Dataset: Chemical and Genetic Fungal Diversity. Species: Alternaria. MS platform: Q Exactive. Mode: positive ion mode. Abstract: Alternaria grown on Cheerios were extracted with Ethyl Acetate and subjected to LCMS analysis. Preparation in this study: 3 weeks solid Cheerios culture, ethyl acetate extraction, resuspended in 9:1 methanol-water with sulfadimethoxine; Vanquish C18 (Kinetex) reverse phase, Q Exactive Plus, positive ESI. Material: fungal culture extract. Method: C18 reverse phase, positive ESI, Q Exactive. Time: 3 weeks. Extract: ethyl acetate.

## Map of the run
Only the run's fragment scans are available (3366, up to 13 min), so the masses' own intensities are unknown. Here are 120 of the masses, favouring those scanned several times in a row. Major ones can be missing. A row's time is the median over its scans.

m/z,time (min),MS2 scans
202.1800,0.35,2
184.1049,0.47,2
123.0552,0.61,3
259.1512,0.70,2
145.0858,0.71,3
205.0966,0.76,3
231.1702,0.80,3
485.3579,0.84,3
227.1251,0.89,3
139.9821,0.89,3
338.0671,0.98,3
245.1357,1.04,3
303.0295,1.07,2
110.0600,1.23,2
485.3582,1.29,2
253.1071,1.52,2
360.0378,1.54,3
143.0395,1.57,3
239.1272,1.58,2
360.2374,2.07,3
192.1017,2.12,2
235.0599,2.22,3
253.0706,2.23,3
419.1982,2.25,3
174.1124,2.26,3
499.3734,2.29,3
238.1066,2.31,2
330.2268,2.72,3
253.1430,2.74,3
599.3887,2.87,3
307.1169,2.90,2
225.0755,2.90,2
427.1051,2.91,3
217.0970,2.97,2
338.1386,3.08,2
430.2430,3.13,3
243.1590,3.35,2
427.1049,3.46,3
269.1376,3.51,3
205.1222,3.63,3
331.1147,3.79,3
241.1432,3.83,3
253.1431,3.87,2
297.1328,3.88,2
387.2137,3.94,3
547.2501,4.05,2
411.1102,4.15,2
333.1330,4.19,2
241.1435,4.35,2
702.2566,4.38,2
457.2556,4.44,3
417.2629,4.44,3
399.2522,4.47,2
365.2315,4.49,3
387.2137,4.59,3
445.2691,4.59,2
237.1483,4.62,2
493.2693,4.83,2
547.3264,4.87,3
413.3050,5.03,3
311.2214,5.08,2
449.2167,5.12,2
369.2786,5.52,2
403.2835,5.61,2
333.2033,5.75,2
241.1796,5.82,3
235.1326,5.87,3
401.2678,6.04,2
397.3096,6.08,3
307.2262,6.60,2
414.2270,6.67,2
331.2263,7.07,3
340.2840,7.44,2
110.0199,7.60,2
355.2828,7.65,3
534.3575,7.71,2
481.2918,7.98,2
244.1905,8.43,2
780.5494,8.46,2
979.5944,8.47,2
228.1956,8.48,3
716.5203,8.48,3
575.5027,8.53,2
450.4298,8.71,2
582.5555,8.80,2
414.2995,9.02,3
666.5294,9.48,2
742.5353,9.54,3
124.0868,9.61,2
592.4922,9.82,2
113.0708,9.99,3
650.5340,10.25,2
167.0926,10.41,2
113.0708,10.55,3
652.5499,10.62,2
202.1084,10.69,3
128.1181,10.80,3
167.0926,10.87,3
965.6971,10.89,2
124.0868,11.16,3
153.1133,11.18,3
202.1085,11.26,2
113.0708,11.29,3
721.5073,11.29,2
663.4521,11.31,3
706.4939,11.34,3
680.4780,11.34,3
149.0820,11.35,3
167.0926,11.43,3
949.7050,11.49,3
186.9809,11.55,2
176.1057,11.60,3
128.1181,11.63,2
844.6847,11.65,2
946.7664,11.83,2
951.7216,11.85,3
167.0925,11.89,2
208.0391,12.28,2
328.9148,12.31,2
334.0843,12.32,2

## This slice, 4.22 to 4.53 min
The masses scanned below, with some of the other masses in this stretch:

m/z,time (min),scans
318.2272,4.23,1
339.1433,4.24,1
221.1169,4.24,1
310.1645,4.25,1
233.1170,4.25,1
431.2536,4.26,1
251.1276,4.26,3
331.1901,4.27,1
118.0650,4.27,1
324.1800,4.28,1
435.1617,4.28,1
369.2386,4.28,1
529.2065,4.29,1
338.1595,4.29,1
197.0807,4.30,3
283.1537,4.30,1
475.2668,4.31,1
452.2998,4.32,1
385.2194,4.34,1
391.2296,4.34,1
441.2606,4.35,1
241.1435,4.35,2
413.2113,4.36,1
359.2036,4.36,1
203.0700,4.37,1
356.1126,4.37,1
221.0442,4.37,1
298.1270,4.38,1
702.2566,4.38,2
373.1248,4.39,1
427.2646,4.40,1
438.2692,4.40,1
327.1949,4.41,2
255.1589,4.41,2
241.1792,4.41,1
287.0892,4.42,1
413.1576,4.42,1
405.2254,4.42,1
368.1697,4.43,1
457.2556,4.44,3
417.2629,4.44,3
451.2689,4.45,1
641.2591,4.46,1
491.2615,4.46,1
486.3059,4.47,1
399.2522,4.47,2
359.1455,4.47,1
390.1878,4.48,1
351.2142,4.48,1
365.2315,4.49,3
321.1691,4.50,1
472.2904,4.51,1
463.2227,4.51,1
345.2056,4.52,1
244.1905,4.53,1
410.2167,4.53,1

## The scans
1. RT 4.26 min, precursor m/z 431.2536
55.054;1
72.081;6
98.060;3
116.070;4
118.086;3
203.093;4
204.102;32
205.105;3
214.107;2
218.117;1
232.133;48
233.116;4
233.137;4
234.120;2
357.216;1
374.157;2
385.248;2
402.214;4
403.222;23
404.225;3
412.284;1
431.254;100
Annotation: Tentative composition C24H35N2O5+.
Annotated peaks: 72.081 C4H10N+; 98.060 C5H8NO+; 116.070 C5H10NO2+; 118.086 C5H12NO2+; 204.102 C12H14NO2+; 214.107 C10H16NO4+; 232.133 C14H18NO2+; 233.116 C14H17O3+; 403.222 C22H31N2O5+; 431.254 C24H35N2O5+ precursor

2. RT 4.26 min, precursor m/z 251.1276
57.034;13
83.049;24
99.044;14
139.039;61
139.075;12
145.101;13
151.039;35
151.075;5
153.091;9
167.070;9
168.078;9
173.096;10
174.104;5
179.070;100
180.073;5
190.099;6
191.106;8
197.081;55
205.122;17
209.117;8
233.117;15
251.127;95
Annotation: The ion is C14H19O4+.
Annotated peaks: 57.034 C3H5O+; 83.049 C5H7O+; 99.044 C5H7O2+; 139.039 C7H7O3+; 139.075 C8H11O2+; 145.101 C11H13+; 151.039 C8H7O3+; 151.075 C9H11O2+; 153.091 C9H13O2+; 167.070 C9H11O3+; 173.096 C12H13O+; 179.070 C10H11O3+; 191.106 C12H15O2+; 197.081 C10H13O4+; 205.122 C13H17O2+; 209.117 C12H17O3+; 233.117 C14H17O3+; 251.127 C14H19O4+ precursor

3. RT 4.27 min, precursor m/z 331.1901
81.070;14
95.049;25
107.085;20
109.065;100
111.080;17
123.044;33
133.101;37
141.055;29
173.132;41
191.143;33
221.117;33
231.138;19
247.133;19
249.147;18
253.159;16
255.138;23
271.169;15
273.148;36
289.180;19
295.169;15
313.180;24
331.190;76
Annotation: The ion is C20H27O4+.
Annotated peaks: 81.070 C6H9+; 95.049 C6H7O+; 107.085 C8H11+; 109.065 C7H9O+; 111.080 C7H11O+; 123.044 C7H7O2+; 133.101 C10H13+; 141.055 C7H9O3+; 173.132 C13H17+; 191.143 C13H19O+; 221.117 C13H17O3+; 231.138 C15H19O2+; 247.133 C15H19O3+; 253.159 C18H21O+; 255.138 C17H19O2+; 271.169 C18H23O2+; 273.148 C17H21O3+; 289.180 C18H25O3+; 295.169 C20H23O2+; 313.180 C20H25O3+; 331.190 C20H27O4+ precursor

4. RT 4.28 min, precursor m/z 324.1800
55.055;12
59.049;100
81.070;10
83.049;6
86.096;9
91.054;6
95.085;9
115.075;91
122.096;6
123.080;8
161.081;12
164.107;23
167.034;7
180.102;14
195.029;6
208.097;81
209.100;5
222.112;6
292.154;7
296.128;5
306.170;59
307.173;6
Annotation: The ion is C17H26NO5+.
Annotated peaks: 55.055 C4H7+; 59.049 C3H7O+; 81.070 C6H9+; 83.049 C5H7O+; 86.096 C5H12N+; 91.054 C7H7+; 95.085 C7H11+; 115.075 C6H11O2+; 122.096 C8H12N+; 123.080 C8H11O+; 161.081 C7H13O4+; 164.107 C10H14NO+; 167.034 C8H7O4+; 180.102 C10H14NO2+; 195.029 C9H7O5+; 208.097 C11H14NO3+; 222.112 C12H16NO3+; 292.154 C16H22NO4+; 306.170 C17H24NO4+

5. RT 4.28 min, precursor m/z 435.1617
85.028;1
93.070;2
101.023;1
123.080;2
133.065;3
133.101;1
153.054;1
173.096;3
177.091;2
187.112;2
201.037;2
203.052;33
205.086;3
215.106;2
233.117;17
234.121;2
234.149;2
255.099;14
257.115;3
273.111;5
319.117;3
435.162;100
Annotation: Likely formula C20H28O9 ([M+Na]+, ion C20H28NaO9+).
Annotated peaks: 85.028 C4H5O2+; 93.070 C7H9+; 123.080 C8H11O+; 133.065 C9H9O+; 133.101 C10H13+; 153.054 C8H9O3+; 173.096 C12H13O+; 177.091 C11H13O2+; 187.112 C13H15O+; 201.037 C6H10NaO6+; 203.052 C6H12NaO6+; 205.086 C12H13O3+; 215.106 C14H15O2+; 233.117 C14H17O3+; 255.099 C14H16NaO3+; 257.115 C14H18NaO3+; 273.111 C16H17O4+; 319.117 C17H19O6+; 435.162 C20H28NaO9+ precursor

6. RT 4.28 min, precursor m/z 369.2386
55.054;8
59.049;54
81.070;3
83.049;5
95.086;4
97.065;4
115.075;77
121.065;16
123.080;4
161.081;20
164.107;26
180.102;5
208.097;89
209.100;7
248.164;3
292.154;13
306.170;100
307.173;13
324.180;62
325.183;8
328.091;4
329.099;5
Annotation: Likely formula C19H29NO5 ([M+NH4]+, ion C19H33N2O5+).
Annotated peaks: 55.054 C4H7+; 59.049 C3H7O+; 83.049 C5H7O+; 95.086 C7H11+; 115.075 C6H11O2+; 121.065 C8H9O+; 161.081 C7H13O4+; 164.107 C10H14NO+; 180.102 C10H14NO2+; 208.097 C11H14NO3+; 292.154 C16H22NO4+; 306.170 C17H24NO4+; 324.180 C17H26NO5+

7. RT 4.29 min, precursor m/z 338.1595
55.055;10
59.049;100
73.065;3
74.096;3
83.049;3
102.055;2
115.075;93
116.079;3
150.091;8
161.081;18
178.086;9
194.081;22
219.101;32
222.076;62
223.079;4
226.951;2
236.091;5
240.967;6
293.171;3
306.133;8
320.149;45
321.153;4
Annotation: The ion is C17H24NO6+.
Annotated peaks: 55.055 C4H7+; 59.049 C3H7O+; 115.075 C6H11O2+; 150.091 C9H12NO+; 161.081 C7H13O4+; 178.086 C10H12NO2+; 194.081 C10H12NO3+; 219.101 C13H15O3+; 222.076 C11H12NO4+; 236.091 C12H14NO4+; 306.133 C16H20NO5+; 320.149 C17H22NO5+

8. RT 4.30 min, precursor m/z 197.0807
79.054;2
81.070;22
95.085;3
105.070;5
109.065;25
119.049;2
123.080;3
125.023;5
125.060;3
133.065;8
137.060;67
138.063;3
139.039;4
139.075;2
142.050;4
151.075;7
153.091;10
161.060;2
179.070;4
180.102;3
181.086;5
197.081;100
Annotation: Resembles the [M+H]+ spectrum of Terrein (CCCC1CC(=O)C(=O)C1=O, m/z 155.0703); the precursor differs by +C2H2O. (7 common, 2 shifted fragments) Likely C10H12O4, observed as [M+H]+. The scaffold is a hypothesis.
Annotated peaks: 79.054 C6H7+; 81.070 C6H9+; 109.065 C7H9O+; 119.049 C8H7O+; 123.080 C8H11O+; 133.065 C9H9O+; 137.060 C8H9O2+; 151.075 C9H11O2+; 161.060 C10H9O2+; 179.070 C10H11O3+; 197.081 C10H13O4+ precursor

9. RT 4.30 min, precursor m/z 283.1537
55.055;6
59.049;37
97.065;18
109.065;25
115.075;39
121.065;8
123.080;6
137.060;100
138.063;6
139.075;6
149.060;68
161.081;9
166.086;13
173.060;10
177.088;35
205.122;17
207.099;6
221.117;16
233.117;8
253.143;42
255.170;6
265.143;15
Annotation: The ion is C15H23O5+.
Annotated peaks: 55.055 C4H7+; 59.049 C3H7O+; 97.065 C6H9O+; 109.065 C7H9O+; 115.075 C6H11O2+; 121.065 C8H9O+; 123.080 C8H11O+; 137.060 C8H9O2+; 139.075 C8H11O2+; 149.060 C9H9O2+; 161.081 C7H13O4+; 205.122 C13H17O2+; 221.117 C13H17O3+; 233.117 C14H17O3+; 253.143 C14H21O4+; 265.143 C15H21O4+

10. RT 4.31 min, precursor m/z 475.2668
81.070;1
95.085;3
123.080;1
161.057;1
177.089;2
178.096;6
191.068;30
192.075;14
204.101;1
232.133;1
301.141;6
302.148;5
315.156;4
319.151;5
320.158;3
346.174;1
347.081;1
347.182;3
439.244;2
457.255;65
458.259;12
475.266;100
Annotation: Likely formula C25H40O7 ([M+Na]+, ion C25H40NaO7+).
Annotated peaks: 95.085 C7H11+; 191.068 C9H12NaO3+; 301.141 C16H22NaO4+; 315.156 C17H24NaO4+; 319.151 C16H24NaO5+; 347.182 C18H28NaO5+; 457.255 C25H38NaO6+; 475.266 C25H40NaO7+ precursor

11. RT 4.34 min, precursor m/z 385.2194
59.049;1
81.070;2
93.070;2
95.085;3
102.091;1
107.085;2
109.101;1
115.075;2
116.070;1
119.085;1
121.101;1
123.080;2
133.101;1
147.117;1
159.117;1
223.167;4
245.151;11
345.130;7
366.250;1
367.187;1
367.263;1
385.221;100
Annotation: Losses from the precursor: C6H10O5 to 223.167. By mass alone: 159.117 C12H15+, 147.117 C11H15+, 133.101 C10H13+, 123.080 C8H11O+, 119.085 C9H11+, 116.070 C5H10NO2+, 115.075 C6H11O2+, 109.101 C8H13+, 107.085 C8H11+, 102.091 C5H12NO+, 95.085 C7H11+, 93.070 C7H9+, 81.070 C6H9+, 59.049 C3H7O+.

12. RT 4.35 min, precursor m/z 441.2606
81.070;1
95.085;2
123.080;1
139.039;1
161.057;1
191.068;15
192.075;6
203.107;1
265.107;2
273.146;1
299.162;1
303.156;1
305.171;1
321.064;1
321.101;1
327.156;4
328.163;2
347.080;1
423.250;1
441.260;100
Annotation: Likely formula C25H38O5 ([M+Na]+, ion C25H38NaO5+).
Annotated peaks: 81.070 C6H9+; 95.085 C7H11+; 123.080 C8H11O+; 161.057 C8H10NaO2+; 191.068 C9H12NaO3+; 203.107 C13H15O2+; 265.107 C14H17O5+; 273.146 C15H22NaO3+; 303.156 C16H24NaO4+; 327.156 C18H24NaO4+; 328.163 C18H25NaO4+•; 423.250 C25H36NaO4+; 441.260 C25H38NaO5+ precursor

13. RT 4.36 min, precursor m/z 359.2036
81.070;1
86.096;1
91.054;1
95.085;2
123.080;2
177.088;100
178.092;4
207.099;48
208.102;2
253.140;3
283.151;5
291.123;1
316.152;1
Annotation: The ion is C14H27N6O5+.
Annotated peaks: 177.088 C7H9N6+; 283.151 C11H19N6O3+

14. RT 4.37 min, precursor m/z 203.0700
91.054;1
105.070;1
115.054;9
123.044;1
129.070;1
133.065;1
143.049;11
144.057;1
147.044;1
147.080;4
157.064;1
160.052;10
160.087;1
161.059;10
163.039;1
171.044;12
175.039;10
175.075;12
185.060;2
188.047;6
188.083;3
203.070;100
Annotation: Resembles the [M+H-H2O]+ spectrum of IsoFerulic acid (COc1ccc(C=CC(=O)O)cc1O, m/z 177.0546); the precursor differs by +C2H2. 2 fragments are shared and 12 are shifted. Ion formula C12H11O3+. The link is tentative.
Annotated peaks: 91.054 C7H7+; 105.070 C8H9+; 115.054 C9H7+; 129.070 C10H9+; 133.065 C9H9O+; 143.049 C10H7O+; 147.044 C9H7O2+; 147.080 C10H11O+; 157.064 C11H9O+; 160.052 C10H8O2+•; 161.059 C10H9O2+; 163.039 C9H7O3+; 171.044 C11H7O2+; 175.075 C11H11O2+; 185.060 C12H9O2+; 188.047 C11H8O3+•; 203.070 C12H11O3+ precursor

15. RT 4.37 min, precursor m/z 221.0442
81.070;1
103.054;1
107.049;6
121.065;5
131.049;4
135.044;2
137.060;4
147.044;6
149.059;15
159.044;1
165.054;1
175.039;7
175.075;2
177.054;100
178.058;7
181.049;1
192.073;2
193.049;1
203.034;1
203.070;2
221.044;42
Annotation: The ion is C11H9O5+.
Annotated peaks: 107.049 C7H7O+; 121.065 C8H9O+; 131.049 C9H7O+; 147.044 C9H7O2+; 149.059 C9H9O2+; 175.039 C10H7O3+; 177.054 C10H9O3+; 221.044 C11H9O5+ precursor

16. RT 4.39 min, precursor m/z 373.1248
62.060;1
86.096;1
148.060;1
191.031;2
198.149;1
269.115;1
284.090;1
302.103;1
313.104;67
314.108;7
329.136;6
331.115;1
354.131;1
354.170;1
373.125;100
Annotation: Likely formula C18H22O7 ([M+Na]+, ion C18H22NaO7+).
Annotated peaks: 313.104 C16H18NaO5+; 329.136 C17H22NaO5+; 373.125 C18H22NaO7+ precursor
Structure candidates for C18H22O7 [M+Na]+, most likely first: Alterchromanone A, CC(=O)OC(C)CCCC1CC(=O)c2c(CC(=O)O)cc(O)cc2O1: 0.09; CC(=O)OC1CCCC(C)OC(=O)Cc2cc(O)cc(O)c2C(=O)C1 (in silico): 0.04; something else: 0.87

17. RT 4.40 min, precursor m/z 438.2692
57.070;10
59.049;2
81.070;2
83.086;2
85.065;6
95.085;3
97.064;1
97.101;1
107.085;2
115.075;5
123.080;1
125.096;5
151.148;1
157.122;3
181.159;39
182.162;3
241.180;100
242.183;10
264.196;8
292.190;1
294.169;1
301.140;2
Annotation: By mass alone: 125.096 C8H13O+, 115.075 C6H11O2+, 85.065 C5H9O+, 57.070 C4H9+.

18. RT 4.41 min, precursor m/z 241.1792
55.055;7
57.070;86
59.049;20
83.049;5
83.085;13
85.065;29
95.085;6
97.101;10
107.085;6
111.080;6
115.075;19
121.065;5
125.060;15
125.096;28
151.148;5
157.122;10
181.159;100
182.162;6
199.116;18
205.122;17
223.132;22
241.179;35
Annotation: Likely formula C14H24O3 ([M+H]+, ion C14H25O3+).
Annotated peaks: 55.055 C4H7+; 57.070 C4H9+; 59.049 C3H7O+; 83.049 C5H7O+; 83.085 C6H11+; 85.065 C5H9O+; 95.085 C7H11+; 97.101 C7H13+; 107.085 C8H11+; 111.080 C7H11O+; 115.075 C6H11O2+; 121.065 C8H9O+; 125.060 C7H9O2+; 125.096 C8H13O+; 151.148 C11H19+; 157.122 C9H17O2+; 181.159 C12H21O+; 241.179 C14H25O3+ precursor

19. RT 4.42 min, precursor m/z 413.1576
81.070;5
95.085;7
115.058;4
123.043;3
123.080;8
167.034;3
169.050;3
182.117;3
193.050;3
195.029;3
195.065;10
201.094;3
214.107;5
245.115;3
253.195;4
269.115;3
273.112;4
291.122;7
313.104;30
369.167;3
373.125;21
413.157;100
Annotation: Losses from the precursor: CO2 to 369.167. By mass alone: 169.050 C8H9O4+, 123.080 C8H11O+, 95.085 C7H11+, 81.070 C6H9+.

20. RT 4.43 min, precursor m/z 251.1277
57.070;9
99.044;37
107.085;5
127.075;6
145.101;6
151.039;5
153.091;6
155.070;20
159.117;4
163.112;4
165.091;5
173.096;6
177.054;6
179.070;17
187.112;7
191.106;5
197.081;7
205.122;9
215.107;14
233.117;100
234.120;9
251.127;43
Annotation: Likely formula C14H18O4 ([M+H]+, ion C14H19O4+).
Annotated peaks: 57.070 C4H9+; 99.044 C5H7O2+; 107.085 C8H11+; 127.075 C7H11O2+; 145.101 C11H13+; 151.039 C8H7O3+; 153.091 C9H13O2+; 155.070 C8H11O3+; 165.091 C10H13O2+; 173.096 C12H13O+; 177.054 C10H9O3+; 179.070 C10H11O3+; 187.112 C13H15O+; 191.106 C12H15O2+; 197.081 C10H13O4+; 205.122 C13H17O2+; 215.107 C14H15O2+; 233.117 C14H17O3+; 251.127 C14H19O4+ precursor

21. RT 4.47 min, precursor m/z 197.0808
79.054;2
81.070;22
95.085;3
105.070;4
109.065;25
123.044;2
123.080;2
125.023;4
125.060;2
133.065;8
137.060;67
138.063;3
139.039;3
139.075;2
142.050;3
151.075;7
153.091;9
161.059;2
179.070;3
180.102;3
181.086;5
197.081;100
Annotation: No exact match. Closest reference: Terrein, CCCC1CC(=O)C(=O)C1=O ([M+H]+ 155.0703), shifted by +42.0106 (+C2H2O). (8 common, 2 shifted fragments) Formula C10H12O4, [M+H]+. The scaffold is a hypothesis.
Annotated peaks: 79.054 C6H7+; 81.070 C6H9+; 109.065 C7H9O+; 123.080 C8H11O+; 133.065 C9H9O+; 137.060 C8H9O2+; 151.075 C9H11O2+; 161.059 C10H9O2+; 179.070 C10H11O3+; 197.081 C10H13O4+ precursor

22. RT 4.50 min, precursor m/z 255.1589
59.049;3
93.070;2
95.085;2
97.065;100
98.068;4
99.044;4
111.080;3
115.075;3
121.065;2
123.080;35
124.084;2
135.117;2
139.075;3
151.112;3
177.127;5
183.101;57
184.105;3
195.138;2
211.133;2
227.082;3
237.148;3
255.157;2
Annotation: Tentative composition C14H23O4+.
Annotated peaks: 97.065 C6H9O+; 99.044 C5H7O2+; 123.080 C8H11O+; 177.127 C12H17O+; 183.101 C10H15O3+; 255.157 C14H23O4+ precursor

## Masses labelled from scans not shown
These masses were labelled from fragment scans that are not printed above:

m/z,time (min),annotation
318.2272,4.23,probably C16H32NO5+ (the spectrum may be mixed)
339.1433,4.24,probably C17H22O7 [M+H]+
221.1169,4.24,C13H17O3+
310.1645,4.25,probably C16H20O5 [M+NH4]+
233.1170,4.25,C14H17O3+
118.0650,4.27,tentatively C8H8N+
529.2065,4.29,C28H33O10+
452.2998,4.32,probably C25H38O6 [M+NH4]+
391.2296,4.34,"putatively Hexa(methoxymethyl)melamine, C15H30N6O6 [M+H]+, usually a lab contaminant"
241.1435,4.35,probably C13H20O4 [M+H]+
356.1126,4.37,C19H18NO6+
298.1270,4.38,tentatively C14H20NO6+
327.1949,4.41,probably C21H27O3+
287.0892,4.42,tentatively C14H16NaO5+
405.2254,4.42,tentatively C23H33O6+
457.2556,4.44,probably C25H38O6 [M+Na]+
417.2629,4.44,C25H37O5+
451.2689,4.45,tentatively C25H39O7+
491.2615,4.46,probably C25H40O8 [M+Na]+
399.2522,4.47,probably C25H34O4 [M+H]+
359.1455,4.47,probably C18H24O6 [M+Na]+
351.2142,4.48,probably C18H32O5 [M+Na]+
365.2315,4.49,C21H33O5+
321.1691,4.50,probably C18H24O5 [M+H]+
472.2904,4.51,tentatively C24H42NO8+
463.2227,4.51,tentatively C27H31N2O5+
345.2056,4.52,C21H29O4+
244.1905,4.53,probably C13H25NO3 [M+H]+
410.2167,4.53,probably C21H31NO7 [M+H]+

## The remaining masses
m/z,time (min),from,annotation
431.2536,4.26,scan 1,tentatively C24H35N2O5+
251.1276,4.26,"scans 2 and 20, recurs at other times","probably C14H18O4 [M+H]+ (perhaps background, or a peak's tail)"
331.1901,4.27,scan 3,C20H27O4+
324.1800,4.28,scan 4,C17H26NO5+
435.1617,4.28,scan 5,probably C20H28O9 [M+Na]+
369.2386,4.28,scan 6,probably C19H29NO5 [M+NH4]+
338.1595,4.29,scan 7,C17H24NO6+
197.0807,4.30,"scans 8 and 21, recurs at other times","probably C10H12O4 [M+H]+ (perhaps background, or a peak's tail)"
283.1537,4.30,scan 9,C15H23O5+
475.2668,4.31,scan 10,probably C25H40O7 [M+Na]+
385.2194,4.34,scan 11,unlabelled
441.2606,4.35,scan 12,probably C25H38O5 [M+Na]+
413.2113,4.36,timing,"probably [M+Na]+ of the molecule that gives 391.2296 (putatively Hexa(methoxymethyl)melamine), usually a lab contaminant"
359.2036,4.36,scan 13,C14H27N6O5+
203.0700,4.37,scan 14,C12H11O3+
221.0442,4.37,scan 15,C11H9O5+
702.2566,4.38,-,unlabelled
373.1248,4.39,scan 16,probably C18H22O7 [M+Na]+
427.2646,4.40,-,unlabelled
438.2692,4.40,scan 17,unlabelled
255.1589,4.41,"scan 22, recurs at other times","tentatively C14H23O4+ (perhaps background, or a peak's tail)"
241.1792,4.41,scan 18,probably C14H24O3 [M+H]+
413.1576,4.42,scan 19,unlabelled
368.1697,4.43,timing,probably [M+NH4]+ of the molecule that gives 373.1248 (C18H22O7)
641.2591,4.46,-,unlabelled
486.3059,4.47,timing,probably [M+NH4]+ of the molecule that gives 491.2615 (C25H40O8)
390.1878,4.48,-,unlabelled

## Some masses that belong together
- At 4.34 min, 2 masses probably come from one molecule, putatively Hexa(methoxymethyl)melamine (C15H30N6O6), usually a lab contaminant: 391.2296 [M+H]+ and 413.2113 [M+Na]+.
- At 4.39 min, 2 masses probably come from one molecule, C18H22O7: 373.1248 [M+Na]+ and 368.1697 [M+NH4]+.
- At 4.46 min, 2 masses probably come from one molecule, C25H40O8: 491.2615 [M+Na]+ and 486.3059 [M+NH4]+.